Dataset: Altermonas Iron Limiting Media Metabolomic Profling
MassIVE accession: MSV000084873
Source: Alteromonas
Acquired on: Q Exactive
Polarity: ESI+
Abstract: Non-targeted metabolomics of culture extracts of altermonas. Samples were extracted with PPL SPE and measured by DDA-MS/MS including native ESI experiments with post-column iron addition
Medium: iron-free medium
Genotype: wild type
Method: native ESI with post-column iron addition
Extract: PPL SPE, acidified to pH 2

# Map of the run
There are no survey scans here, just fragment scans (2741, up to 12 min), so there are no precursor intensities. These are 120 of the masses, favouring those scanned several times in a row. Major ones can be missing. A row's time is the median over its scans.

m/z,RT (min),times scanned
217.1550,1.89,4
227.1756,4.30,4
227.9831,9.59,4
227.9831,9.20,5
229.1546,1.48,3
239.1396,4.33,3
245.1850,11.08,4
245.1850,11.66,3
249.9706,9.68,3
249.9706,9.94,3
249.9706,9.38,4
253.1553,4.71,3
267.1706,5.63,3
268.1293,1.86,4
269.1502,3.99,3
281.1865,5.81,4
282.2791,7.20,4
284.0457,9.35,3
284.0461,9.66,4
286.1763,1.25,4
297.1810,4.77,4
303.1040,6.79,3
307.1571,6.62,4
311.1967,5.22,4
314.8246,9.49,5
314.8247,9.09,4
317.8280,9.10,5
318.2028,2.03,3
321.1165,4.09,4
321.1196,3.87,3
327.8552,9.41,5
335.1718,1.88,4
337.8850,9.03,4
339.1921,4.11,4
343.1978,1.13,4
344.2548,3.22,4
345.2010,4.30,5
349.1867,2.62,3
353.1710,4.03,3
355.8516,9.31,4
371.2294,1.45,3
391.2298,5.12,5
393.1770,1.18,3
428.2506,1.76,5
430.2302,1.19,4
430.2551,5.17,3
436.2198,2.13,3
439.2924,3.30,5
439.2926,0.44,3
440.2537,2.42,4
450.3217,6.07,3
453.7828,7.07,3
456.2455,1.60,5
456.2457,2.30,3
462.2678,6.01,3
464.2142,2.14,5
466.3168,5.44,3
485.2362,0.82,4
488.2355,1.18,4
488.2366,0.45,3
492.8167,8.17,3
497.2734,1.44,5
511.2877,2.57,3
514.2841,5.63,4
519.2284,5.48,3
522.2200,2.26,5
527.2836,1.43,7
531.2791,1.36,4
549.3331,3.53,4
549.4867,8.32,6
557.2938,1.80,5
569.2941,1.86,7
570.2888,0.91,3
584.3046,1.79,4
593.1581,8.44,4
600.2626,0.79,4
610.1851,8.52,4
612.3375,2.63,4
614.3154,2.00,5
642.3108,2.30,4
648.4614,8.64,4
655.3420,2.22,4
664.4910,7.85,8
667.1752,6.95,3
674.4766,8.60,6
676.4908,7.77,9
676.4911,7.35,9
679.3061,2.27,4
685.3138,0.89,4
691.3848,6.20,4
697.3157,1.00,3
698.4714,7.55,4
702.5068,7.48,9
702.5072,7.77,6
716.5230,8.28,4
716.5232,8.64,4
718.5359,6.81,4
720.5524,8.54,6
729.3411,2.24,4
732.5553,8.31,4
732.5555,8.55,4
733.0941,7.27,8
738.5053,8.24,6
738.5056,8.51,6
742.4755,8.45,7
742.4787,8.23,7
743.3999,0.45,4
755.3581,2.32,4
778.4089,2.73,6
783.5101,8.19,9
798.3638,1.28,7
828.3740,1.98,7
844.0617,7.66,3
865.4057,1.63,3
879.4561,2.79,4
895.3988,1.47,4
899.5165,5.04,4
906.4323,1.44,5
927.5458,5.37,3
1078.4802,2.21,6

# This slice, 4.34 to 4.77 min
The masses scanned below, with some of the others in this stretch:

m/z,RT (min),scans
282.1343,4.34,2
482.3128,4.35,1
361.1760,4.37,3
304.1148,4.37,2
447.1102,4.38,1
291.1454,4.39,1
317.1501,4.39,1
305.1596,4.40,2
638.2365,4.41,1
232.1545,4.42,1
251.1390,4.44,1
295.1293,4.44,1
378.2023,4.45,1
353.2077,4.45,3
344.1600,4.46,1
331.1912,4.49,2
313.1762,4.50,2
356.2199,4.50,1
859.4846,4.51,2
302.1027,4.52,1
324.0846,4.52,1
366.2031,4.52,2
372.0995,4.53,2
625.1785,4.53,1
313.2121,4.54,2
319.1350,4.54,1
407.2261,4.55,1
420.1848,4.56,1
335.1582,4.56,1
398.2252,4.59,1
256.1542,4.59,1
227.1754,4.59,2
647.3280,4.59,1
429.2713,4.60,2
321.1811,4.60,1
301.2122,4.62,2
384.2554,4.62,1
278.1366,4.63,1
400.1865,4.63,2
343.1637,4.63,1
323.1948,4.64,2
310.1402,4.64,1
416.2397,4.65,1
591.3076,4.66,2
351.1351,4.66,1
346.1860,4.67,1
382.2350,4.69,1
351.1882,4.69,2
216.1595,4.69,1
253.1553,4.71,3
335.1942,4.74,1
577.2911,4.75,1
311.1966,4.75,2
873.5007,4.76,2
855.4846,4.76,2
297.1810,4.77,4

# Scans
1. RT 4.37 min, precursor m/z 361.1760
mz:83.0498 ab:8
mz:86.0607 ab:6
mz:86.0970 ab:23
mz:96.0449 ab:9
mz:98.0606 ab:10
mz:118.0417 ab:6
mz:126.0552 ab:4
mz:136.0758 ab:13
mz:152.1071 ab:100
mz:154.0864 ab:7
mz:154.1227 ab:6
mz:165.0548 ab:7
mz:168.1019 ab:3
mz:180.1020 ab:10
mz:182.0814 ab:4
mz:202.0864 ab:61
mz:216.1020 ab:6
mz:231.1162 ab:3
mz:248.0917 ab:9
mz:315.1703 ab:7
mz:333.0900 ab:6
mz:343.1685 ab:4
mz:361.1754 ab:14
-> The ion is C19H25N2O5+.
Annotated peaks: m/z 361.1754 precursor; m/z 315.1703 C18H23N2O3+ (loss of CH2O2); m/z 248.0917 C13H14NO4+; m/z 216.1020 C13H14NO2+; m/z 202.0864 C12H12NO2+; m/z 182.0814 C9H12NO3+; m/z 180.1020 C10H14NO2+; m/z 165.0548 C9H9O3+; m/z 154.1227 C9H16NO+; m/z 154.0864 C8H12NO2+; m/z 152.1071 C9H14NO+; m/z 136.0758 C8H10NO+; m/z 98.0606 C5H8NO+; m/z 96.0449 C5H6NO+; m/z 86.0970 C5H12N+; m/z 86.0607 C4H8NO+; m/z 83.0498 C5H7O+

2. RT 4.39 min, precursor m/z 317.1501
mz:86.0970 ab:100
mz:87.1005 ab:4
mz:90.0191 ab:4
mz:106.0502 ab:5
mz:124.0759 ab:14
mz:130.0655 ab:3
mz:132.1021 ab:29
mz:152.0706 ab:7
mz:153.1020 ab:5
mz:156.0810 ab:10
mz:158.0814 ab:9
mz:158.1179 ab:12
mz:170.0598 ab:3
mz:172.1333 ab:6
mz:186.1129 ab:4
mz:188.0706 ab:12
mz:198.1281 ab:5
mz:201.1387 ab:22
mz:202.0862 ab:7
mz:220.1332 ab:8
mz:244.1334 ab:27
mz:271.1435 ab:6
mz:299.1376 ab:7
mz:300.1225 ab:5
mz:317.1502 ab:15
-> Likely formula C17H20N2O4 ([M+H]+, ion C17H21N2O4+).
Annotated peaks: m/z 317.1502 precursor; m/z 300.1225 C17H18NO4+ (loss of NH3); m/z 271.1435 C16H19N2O2+ (loss of CH2O2); m/z 244.1334 C15H18NO2+ (loss of C2H3NO2); m/z 220.1332 C13H18NO2+ (loss of C4H3NO2); m/z 202.0862 C12H12NO2+; m/z 201.1387 C13H17N2+; m/z 198.1281 C14H16N+; m/z 188.0706 C11H10NO2+; m/z 186.1129 C9H16NO3+; m/z 158.1179 C8H16NO2+; m/z 158.0814 C7H12NO3+; m/z 156.0810 C11H10N+; m/z 153.1020 C8H13N2O+; m/z 152.0706 C8H10NO2+; m/z 132.1021 C6H14NO2+; m/z 124.0759 C7H10NO+; m/z 106.0502 C3H8NO3+; m/z 86.0970 C5H12N+

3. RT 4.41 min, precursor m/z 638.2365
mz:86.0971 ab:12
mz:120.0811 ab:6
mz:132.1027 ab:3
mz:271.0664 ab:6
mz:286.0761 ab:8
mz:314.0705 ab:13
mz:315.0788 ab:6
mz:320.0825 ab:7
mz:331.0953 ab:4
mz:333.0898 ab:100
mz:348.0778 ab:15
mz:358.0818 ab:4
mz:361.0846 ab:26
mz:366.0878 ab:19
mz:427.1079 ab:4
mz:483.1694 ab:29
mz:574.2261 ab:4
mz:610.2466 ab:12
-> By mass alone: 120.0811 C8H10N+, 86.0971 C5H12N+.

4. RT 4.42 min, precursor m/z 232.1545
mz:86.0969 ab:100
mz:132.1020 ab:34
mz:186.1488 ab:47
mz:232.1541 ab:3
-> The ion is C11H22NO4+. Class: Carboxylic acids and derivatives.
Annotated peaks: m/z 232.1541 precursor; m/z 186.1488 C10H20NO2+ (loss of CH2O2); m/z 132.1020 C6H14NO2+; m/z 86.0969 C5H12N+

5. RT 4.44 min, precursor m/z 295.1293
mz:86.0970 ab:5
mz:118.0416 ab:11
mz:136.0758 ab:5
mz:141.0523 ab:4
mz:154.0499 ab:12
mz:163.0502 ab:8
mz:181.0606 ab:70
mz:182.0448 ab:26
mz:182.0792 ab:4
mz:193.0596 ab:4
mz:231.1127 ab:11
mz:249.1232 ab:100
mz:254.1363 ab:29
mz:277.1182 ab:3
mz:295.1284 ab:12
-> Likely formula C14H18N2O5 ([M+H]+, ion C14H19N2O5+). Class: Carboxylic acids and derivatives.
Annotated peaks: m/z 295.1284 precursor; m/z 249.1232 C13H17N2O3+ (loss of CH2O2); m/z 231.1127 C13H15N2O2+ (loss of CH2O2 + H2O); m/z 182.0448 C8H8NO4+; m/z 181.0606 C8H9N2O3+; m/z 163.0502 C8H7N2O2+; m/z 154.0499 C7H8NO3+; m/z 136.0758 C8H10NO+; m/z 118.0416 C8H6O+•; m/z 86.0970 C5H12N+

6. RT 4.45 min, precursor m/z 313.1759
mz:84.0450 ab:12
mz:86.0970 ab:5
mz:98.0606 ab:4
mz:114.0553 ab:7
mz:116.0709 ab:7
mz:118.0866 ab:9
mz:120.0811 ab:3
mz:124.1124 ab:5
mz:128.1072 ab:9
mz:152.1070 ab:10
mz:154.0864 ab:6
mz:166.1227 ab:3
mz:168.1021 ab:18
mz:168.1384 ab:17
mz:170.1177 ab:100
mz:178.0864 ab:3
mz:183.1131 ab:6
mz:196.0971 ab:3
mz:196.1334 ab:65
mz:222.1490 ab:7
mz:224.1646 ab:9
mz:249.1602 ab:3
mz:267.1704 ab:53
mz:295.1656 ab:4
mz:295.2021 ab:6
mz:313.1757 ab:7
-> Likely formula C15H24N2O5 ([M+H]+, ion C15H25N2O5+). Class: Carboxylic acids and derivatives.
Annotated peaks: m/z 313.1757 precursor; m/z 295.1656 C15H23N2O4+ (loss of H2O); m/z 267.1704 C14H23N2O3+ (loss of CH2O2); m/z 224.1646 C13H22NO2+ (loss of C2H3NO3); m/z 222.1490 C13H20NO2+ (loss of C2H5NO3); m/z 196.1334 C11H18NO2+; m/z 183.1131 C9H15N2O2+; m/z 170.1177 C9H16NO2+; m/z 168.1384 C10H18NO+; m/z 168.1021 C9H14NO2+; m/z 154.0864 C8H12NO2+; m/z 152.1070 C9H14NO+; m/z 128.1072 C7H14NO+; m/z 124.1124 C8H14N+; m/z 118.0866 C5H12NO2+; m/z 116.0709 C5H10NO2+; m/z 114.0553 C5H8NO2+; m/z 98.0606 C5H8NO+; m/z 86.0970 C5H12N+; m/z 84.0450 C4H6NO+

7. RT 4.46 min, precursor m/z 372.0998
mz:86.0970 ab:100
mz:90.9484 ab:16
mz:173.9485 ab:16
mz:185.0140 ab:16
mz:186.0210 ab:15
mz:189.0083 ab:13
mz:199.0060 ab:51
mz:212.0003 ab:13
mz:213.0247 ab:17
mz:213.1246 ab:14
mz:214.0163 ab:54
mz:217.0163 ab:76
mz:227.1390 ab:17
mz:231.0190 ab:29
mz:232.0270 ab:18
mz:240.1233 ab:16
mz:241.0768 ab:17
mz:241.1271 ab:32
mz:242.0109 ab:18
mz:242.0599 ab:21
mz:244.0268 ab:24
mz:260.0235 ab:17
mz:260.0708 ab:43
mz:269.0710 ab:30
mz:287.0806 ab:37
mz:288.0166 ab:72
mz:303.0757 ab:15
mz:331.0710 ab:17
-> Likely iron adduct ion: FeC14H24N2O6+.

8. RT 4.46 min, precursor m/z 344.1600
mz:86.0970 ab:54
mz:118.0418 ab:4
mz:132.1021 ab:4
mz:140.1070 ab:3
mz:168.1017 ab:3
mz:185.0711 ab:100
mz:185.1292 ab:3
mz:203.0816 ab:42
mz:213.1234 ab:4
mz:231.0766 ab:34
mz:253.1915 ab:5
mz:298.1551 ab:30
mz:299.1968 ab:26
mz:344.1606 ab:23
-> Likely formula C18H21N3O4 ([M+H]+, ion C18H22N3O4+).
Annotated peaks: m/z 344.1606 precursor; m/z 298.1551 C17H20N3O2+ (loss of CH2O2); m/z 231.0766 C12H11N2O3+; m/z 203.0816 C11H11N2O2+; m/z 185.0711 C11H9N2O+; m/z 86.0970 C5H12N+

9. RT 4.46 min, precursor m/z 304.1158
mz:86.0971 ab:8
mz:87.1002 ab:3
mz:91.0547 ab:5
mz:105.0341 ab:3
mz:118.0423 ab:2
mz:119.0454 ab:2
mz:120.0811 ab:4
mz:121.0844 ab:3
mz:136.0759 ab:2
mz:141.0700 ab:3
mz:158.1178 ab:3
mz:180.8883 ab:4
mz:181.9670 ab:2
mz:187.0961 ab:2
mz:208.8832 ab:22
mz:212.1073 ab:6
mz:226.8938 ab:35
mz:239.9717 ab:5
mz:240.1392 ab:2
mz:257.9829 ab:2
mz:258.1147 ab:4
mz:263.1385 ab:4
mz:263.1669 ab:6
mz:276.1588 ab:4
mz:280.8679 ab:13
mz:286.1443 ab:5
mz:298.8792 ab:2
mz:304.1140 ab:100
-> The ion is C14H19NNaO5+. This ion alone may not settle the call.

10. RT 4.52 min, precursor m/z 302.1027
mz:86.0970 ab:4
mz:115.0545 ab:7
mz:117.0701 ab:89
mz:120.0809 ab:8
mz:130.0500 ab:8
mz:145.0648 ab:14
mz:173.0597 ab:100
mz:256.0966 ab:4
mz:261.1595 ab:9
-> The ion is C16H16NO5+.
Annotated peaks: m/z 173.0597 C11H9O2+; m/z 145.0648 C10H9O+; m/z 130.0500 C5H8NO3+; m/z 120.0809 C8H10N+; m/z 117.0701 C9H9+; m/z 115.0545 C9H7+

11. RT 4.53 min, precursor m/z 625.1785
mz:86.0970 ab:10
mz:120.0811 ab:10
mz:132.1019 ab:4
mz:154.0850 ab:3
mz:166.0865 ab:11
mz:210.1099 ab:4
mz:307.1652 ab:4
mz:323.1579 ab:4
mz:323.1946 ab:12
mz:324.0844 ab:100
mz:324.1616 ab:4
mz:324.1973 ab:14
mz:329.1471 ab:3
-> By mass alone: 120.0811 C8H10N+, 86.0970 C5H12N+.

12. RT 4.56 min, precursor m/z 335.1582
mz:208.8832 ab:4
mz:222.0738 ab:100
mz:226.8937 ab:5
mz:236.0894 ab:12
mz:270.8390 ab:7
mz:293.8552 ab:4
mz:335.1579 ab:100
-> Comes out with scan 6, and the two masses fit one molecule, C15H24N2O5, as [M+H]+ there and [M+Na]+ here. The ion is then C15H24N2NaO5+.
Annotated peaks: m/z 335.1579 precursor; m/z 236.0894 C10H15NNaO4+ (loss of C5H9NO); m/z 222.0738 C9H13NNaO4+

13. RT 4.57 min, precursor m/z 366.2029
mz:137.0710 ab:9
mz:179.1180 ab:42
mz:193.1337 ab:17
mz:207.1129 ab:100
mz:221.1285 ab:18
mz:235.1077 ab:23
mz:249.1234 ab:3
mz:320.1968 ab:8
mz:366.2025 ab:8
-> Best ion formula, uncertain: C18H28N3O5+.
Annotated peaks: m/z 366.2025 precursor; m/z 320.1968 C17H26N3O3+ (loss of CH2O2); m/z 235.1077 C12H15N2O3+; m/z 221.1285 C12H17N2O2+; m/z 207.1129 C11H15N2O2+; m/z 193.1337 C11H17N2O+; m/z 179.1180 C10H15N2O+; m/z 137.0710 C7H9N2O+

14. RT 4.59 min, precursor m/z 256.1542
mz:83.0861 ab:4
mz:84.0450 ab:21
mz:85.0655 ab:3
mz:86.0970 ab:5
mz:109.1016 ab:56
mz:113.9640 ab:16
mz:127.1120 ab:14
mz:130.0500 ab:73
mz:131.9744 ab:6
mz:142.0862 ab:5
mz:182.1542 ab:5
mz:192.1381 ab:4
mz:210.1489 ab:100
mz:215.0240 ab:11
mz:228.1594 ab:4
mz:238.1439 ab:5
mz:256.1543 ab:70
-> Likely formula C13H21NO4 ([M+H]+, ion C13H22NO4+). Class: Carboxylic acids and derivatives.
Annotated peaks: m/z 256.1543 precursor; m/z 238.1439 C13H20NO3+ (loss of H2O); m/z 228.1594 C12H22NO3+ (loss of CO); m/z 210.1489 C12H20NO2+ (loss of CH2O2); m/z 182.1542 C11H20NO+ (loss of C2H2O3); m/z 142.0862 C7H12NO2+; m/z 130.0500 C5H8NO3+; m/z 127.1120 C8H15O+; m/z 109.1016 C8H13+; m/z 86.0970 C5H12N+; m/z 84.0450 C4H6NO+

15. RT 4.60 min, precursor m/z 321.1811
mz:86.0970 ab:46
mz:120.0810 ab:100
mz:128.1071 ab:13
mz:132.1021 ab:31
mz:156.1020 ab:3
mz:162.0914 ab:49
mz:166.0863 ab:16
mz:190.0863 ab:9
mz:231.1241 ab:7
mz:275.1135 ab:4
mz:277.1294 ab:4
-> Likely formula C17H24N2O4 ([M+H]+, ion C17H25N2O4+). Class: Carboxylic acids and derivatives.
Annotated peaks: m/z 190.0863 C11H12NO2+; m/z 166.0863 C9H12NO2+; m/z 162.0914 C10H12NO+; m/z 132.1021 C6H14NO2+; m/z 128.1071 C7H14NO+; m/z 120.0810 C8H10N+; m/z 86.0970 C5H12N+
Ranked candidates for C17H24N2O4 [M+H]+: CC(=O)NC(Cc1ccccc1)C(=O)NC(CC(C)C)C(=O)O, p=0.45; CC(=O)NC(CC(C)C)C(=O)NC(Cc1ccccc1)C(=O)O, p=0.09; other, p=0.46

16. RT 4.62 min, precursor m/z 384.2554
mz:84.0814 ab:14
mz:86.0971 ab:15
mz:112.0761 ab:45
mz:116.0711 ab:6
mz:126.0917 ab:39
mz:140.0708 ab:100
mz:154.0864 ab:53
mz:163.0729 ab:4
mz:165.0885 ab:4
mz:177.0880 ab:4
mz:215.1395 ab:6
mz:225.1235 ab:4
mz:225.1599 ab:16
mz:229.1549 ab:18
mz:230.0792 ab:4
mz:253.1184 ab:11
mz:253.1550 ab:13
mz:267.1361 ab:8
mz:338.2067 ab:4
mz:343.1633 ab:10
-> Tentative formulas, best first: C24H34NO3+, score 0.22. By mass alone: 154.0864 C8H12NO2+, 140.0708 C7H10NO2+, 126.0917 C7H12NO+, 116.0711 C5H10NO2+, 112.0761 C6H10NO+, 86.0971 C5H12N+, 84.0814 C5H10N+.

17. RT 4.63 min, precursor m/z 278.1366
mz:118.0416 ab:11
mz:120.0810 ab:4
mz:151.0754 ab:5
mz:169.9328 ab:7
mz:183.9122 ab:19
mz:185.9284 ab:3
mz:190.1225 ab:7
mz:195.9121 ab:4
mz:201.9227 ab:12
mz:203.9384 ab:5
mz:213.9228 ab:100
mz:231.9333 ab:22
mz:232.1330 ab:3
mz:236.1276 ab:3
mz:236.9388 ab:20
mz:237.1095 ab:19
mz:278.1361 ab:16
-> Appears at about the same time as scan 14, and together they fit one molecule, C13H21NO4, as [M+H]+ there and [M+Na]+ here. So this ion is probably C13H21NNaO4+.

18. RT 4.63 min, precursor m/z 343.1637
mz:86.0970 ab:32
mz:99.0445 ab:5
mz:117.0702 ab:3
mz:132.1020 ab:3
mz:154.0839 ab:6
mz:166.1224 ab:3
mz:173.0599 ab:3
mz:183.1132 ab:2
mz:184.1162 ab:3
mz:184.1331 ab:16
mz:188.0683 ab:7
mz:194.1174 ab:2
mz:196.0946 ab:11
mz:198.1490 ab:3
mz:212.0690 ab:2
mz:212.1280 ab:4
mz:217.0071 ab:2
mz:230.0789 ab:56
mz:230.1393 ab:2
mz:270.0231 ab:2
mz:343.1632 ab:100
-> Appears at about the same time as scan 15, and together they fit one molecule, C17H24N2O4, as [M+H]+ there and [M+Na]+ here. The ion is then C17H24N2NaO4+.
Annotated peaks: m/z 343.1632 precursor; m/z 230.1393 C11H20NO4+; m/z 230.0789 C11H13NNaO3+; m/z 212.1280 C11H18NO3+; m/z 212.0690 C11H11NNaO2+; m/z 198.1490 C11H20NO2+; m/z 196.0946 C8H15NNaO3+; m/z 188.0683 C9H11NNaO2+; m/z 184.1331 C10H18NO2+; m/z 173.0599 C11H9O2+; m/z 166.1224 C10H16NO+; m/z 154.0839 C6H13NNaO2+; m/z 132.1020 C6H14NO2+; m/z 117.0702 C9H9+; m/z 99.0445 C5H7O2+; m/z 86.0970 C5H12N+

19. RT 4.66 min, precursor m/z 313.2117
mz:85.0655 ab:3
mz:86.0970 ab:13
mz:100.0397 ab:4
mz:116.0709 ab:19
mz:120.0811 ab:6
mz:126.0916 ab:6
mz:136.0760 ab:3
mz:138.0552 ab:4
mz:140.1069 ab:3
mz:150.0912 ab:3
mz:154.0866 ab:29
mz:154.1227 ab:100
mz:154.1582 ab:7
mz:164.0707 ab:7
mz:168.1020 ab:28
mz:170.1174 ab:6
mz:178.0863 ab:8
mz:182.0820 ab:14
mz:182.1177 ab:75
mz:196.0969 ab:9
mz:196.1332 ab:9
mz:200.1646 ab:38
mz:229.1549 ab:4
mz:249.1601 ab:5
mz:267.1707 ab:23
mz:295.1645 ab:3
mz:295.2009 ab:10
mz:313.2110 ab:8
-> Likely formula C16H28N2O4 ([M+H]+, ion C16H29N2O4+).
Annotated peaks: m/z 313.2110 precursor; m/z 295.2009 C16H27N2O3+ (loss of H2O); m/z 267.1707 C14H23N2O3+ (loss of C2H6O); m/z 249.1601 C14H21N2O2+; m/z 200.1646 C11H22NO2+; m/z 196.1332 C11H18NO2+; m/z 196.0969 C10H14NO3+; m/z 182.1177 C10H16NO2+; m/z 182.0820 C9H12NO3+; m/z 170.1174 C9H16NO2+; m/z 168.1020 C9H14NO2+; m/z 164.0707 C9H10NO2+; m/z 154.1582 C10H20N+; m/z 154.1227 C9H16NO+; m/z 154.0866 C8H12NO2+; m/z 138.0552 C7H8NO2+; m/z 126.0916 C7H12NO+; m/z 120.0811 C8H10N+; m/z 116.0709 C5H10NO2+; m/z 100.0397 C4H6NO2+; m/z 86.0970 C5H12N+

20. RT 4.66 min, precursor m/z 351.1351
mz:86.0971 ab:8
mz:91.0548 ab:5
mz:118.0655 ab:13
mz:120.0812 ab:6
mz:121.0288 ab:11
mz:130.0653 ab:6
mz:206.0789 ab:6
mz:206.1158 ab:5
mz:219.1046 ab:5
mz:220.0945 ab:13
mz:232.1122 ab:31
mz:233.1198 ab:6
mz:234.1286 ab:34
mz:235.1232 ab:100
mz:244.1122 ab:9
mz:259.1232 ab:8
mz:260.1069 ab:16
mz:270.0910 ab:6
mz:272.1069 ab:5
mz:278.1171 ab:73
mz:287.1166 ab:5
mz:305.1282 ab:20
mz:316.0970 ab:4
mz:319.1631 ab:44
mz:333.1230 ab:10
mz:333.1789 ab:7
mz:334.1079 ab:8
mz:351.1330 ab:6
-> Likely formula C20H18N2O4 ([M+H]+, ion C20H19N2O4+).
Annotated peaks: m/z 351.1330 precursor; m/z 334.1079 C20H16NO4+ (loss of NH3); m/z 333.1230 C20H17N2O3+ (loss of H2O); m/z 305.1282 C19H17N2O2+ (loss of CH2O2); m/z 278.1171 C18H16NO2+ (loss of C2H3NO2); m/z 272.1069 C19H14NO+ (loss of CH5NO3); m/z 270.0910 C19H12NO+; m/z 260.1069 C18H14NO+ (loss of C2H5NO3); m/z 259.1232 C18H15N2+ (loss of C2H4O4); m/z 244.1122 C18H14N+; m/z 235.1232 C16H15N2+; m/z 234.1286 C17H16N+; m/z 232.1122 C17H14N+; m/z 130.0653 C9H8N+; m/z 121.0288 C7H5O2+; m/z 120.0812 C8H10N+; m/z 118.0655 C8H8N+; m/z 91.0548 C7H7+

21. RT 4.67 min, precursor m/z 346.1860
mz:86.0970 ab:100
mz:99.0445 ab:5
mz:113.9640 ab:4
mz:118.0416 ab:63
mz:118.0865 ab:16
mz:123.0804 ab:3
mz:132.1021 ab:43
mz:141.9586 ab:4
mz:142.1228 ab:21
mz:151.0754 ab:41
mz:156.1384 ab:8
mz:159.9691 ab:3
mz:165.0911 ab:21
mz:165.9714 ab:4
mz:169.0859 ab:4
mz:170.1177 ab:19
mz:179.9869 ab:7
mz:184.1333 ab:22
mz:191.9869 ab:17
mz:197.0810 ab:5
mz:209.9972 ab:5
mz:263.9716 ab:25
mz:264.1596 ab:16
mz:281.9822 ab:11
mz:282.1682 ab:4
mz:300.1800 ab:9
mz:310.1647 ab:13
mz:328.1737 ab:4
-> Likely formula C16H27NO7 ([M+H]+, ion C16H28NO7+). Class: Carboxylic acids and derivatives.
Annotated peaks: m/z 310.1647 C16H24NO5+ (loss of 2 H2O); m/z 300.1800 C15H26NO5+ (loss of CH2O2); m/z 264.1596 C15H22NO3+; m/z 197.0810 C10H13O4+; m/z 184.1333 C10H18NO2+; m/z 170.1177 C9H16NO2+; m/z 165.0911 C10H13O2+; m/z 156.1384 C9H18NO+; m/z 151.0754 C9H11O2+; m/z 142.1228 C8H16NO+; m/z 132.1021 C6H14NO2+; m/z 118.0865 C5H12NO2+; m/z 118.0416 C8H6O+•; m/z 99.0445 C5H7O2+; m/z 86.0970 C5H12N+

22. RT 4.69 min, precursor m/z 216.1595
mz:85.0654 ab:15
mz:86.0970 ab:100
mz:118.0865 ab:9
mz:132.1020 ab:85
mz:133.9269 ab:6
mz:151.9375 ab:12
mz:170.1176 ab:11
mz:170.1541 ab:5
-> Likely formula C11H21NO3 ([M+H]+, ion C11H22NO3+). Class: Carboxylic acids and derivatives.
Annotated peaks: m/z 170.1541 C10H20NO+ (loss of CH2O2); m/z 170.1176 C9H16NO2+ (loss of C2H6O); m/z 132.1020 C6H14NO2+ (loss of C5H8O); m/z 118.0865 C5H12NO2+ (loss of C6H10O); m/z 86.0970 C5H12N+; m/z 85.0654 C5H9O+
Ranked candidates for C11H21NO3 [M+H]+: 4-methyl-2-(3-methylbutanoylamino)pentanoic acid, CC(C)CC(=O)NC(CC(C)C)C(=O)O (in silico), p=0.05; 4-methyl-2-(2-methylbutanoylamino)pentanoic acid, CCC(C)C(=O)NC(CC(C)C)C(=O)O, p=0.05; other, p=0.90

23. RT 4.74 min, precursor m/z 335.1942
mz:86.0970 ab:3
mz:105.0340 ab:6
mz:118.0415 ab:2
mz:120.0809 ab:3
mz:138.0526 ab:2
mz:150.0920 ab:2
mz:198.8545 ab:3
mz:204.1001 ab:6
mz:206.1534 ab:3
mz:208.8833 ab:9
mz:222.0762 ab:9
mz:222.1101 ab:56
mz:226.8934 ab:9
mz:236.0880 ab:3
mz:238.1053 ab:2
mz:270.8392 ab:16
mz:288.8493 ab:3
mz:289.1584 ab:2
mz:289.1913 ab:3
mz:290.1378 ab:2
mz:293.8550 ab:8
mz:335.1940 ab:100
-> Likely formula C16H28N2O4 ([M+Na]+, ion C16H28N2NaO4+). This ion alone may not settle the call.
Annotated peaks: m/z 335.1940 precursor; m/z 222.1101 C10H17NNaO3+; m/z 206.1534 C13H20NO+; m/z 204.1001 C10H15NNaO2+; m/z 150.0920 C9H12NO+; m/z 120.0809 C8H10N+; m/z 105.0340 C7H5O+; m/z 86.0970 C5H12N+

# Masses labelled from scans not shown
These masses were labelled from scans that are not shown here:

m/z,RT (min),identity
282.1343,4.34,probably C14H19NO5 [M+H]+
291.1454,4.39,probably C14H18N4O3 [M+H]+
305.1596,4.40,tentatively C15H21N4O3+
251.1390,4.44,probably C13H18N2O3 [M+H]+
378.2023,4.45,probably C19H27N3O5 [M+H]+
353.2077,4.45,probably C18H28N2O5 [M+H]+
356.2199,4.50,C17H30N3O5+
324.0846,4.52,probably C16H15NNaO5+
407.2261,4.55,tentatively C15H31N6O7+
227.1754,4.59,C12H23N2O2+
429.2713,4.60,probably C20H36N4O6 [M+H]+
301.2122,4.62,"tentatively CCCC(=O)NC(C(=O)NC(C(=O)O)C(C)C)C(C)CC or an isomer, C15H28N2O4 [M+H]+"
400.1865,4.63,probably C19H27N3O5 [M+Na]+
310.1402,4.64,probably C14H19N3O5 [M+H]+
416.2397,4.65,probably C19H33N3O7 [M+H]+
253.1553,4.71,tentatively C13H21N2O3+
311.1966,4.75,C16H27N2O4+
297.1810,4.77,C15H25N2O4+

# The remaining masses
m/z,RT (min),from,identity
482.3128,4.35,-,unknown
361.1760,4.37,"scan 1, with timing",probably [M+H-NH3]+ of the molecule that gives 378.2023 (C19H27N3O5)
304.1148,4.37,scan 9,probably C14H19NNaO5+
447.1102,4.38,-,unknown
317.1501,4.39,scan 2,probably C17H20N2O4 [M+H]+
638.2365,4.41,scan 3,unknown
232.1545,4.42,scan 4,C11H22NO4+
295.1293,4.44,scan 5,probably C14H18N2O5 [M+H]+
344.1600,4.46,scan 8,probably C18H21N3O4 [M+H]+
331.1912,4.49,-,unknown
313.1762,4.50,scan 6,probably C15H24N2O5 [M+H]+
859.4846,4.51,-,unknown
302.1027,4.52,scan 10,C16H16NO5+
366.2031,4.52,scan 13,tentatively C18H28N3O5+
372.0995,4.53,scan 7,probably an iron adduct ion
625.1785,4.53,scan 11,unknown
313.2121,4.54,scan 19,probably C16H28N2O4 [M+H]+
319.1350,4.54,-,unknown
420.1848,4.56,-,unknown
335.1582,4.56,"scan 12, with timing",probably [M+Na]+ of the molecule that gives 313.1762 (C15H24N2O5)
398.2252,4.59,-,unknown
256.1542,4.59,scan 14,probably C13H21NO4 [M+H]+
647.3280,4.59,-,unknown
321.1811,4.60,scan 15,probably C17H24N2O4 [M+H]+
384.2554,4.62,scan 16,unknown
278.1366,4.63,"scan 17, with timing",probably [M+Na]+ of the molecule that gives 256.1542 (C13H21NO4)
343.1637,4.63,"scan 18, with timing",probably [M+Na]+ of the molecule that gives 321.1811 (C17H24N2O4)
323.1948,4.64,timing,probably [M+Na]+ of the molecule that gives 301.2122 (tentatively CCCC(=O)NC(C(=O)NC(C(=O)O)C(C)C)C(C)CC or an isomer)
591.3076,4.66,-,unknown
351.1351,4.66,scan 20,probably C20H18N2O4 [M+H]+
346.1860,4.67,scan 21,probably C16H27NO7 [M+H]+
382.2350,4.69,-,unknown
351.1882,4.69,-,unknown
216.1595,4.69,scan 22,probably C11H21NO3 [M+H]+
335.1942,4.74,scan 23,probably C16H28N2O4 [M+Na]+
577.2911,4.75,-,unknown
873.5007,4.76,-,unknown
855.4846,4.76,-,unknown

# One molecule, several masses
- At 4.45 min, 2 masses probably come from one molecule, C19H27N3O5: 378.2023 [M+H]+ and 361.1760 [M+H-NH3]+.
- At 4.50 min, 2 masses probably come from one molecule, C15H24N2O5: 313.1762 [M+H]+ and 335.1582 [M+Na]+.
- At 4.59 min, 2 masses probably come from one molecule, C13H21NO4: 256.1542 [M+H]+ and 278.1366 [M+Na]+.
- At 4.60 min, 2 masses probably come from one molecule, C17H24N2O4: 321.1811 [M+H]+ and 343.1637 [M+Na]+.
- At 4.62 min, 2 masses probably come from one molecule, tentatively CCCC(=O)NC(C(=O)NC(C(=O)O)C(C)C)C(C)CC or an isomer (C15H28N2O4): 301.2122 [M+H]+ and 323.1948 [M+Na]+.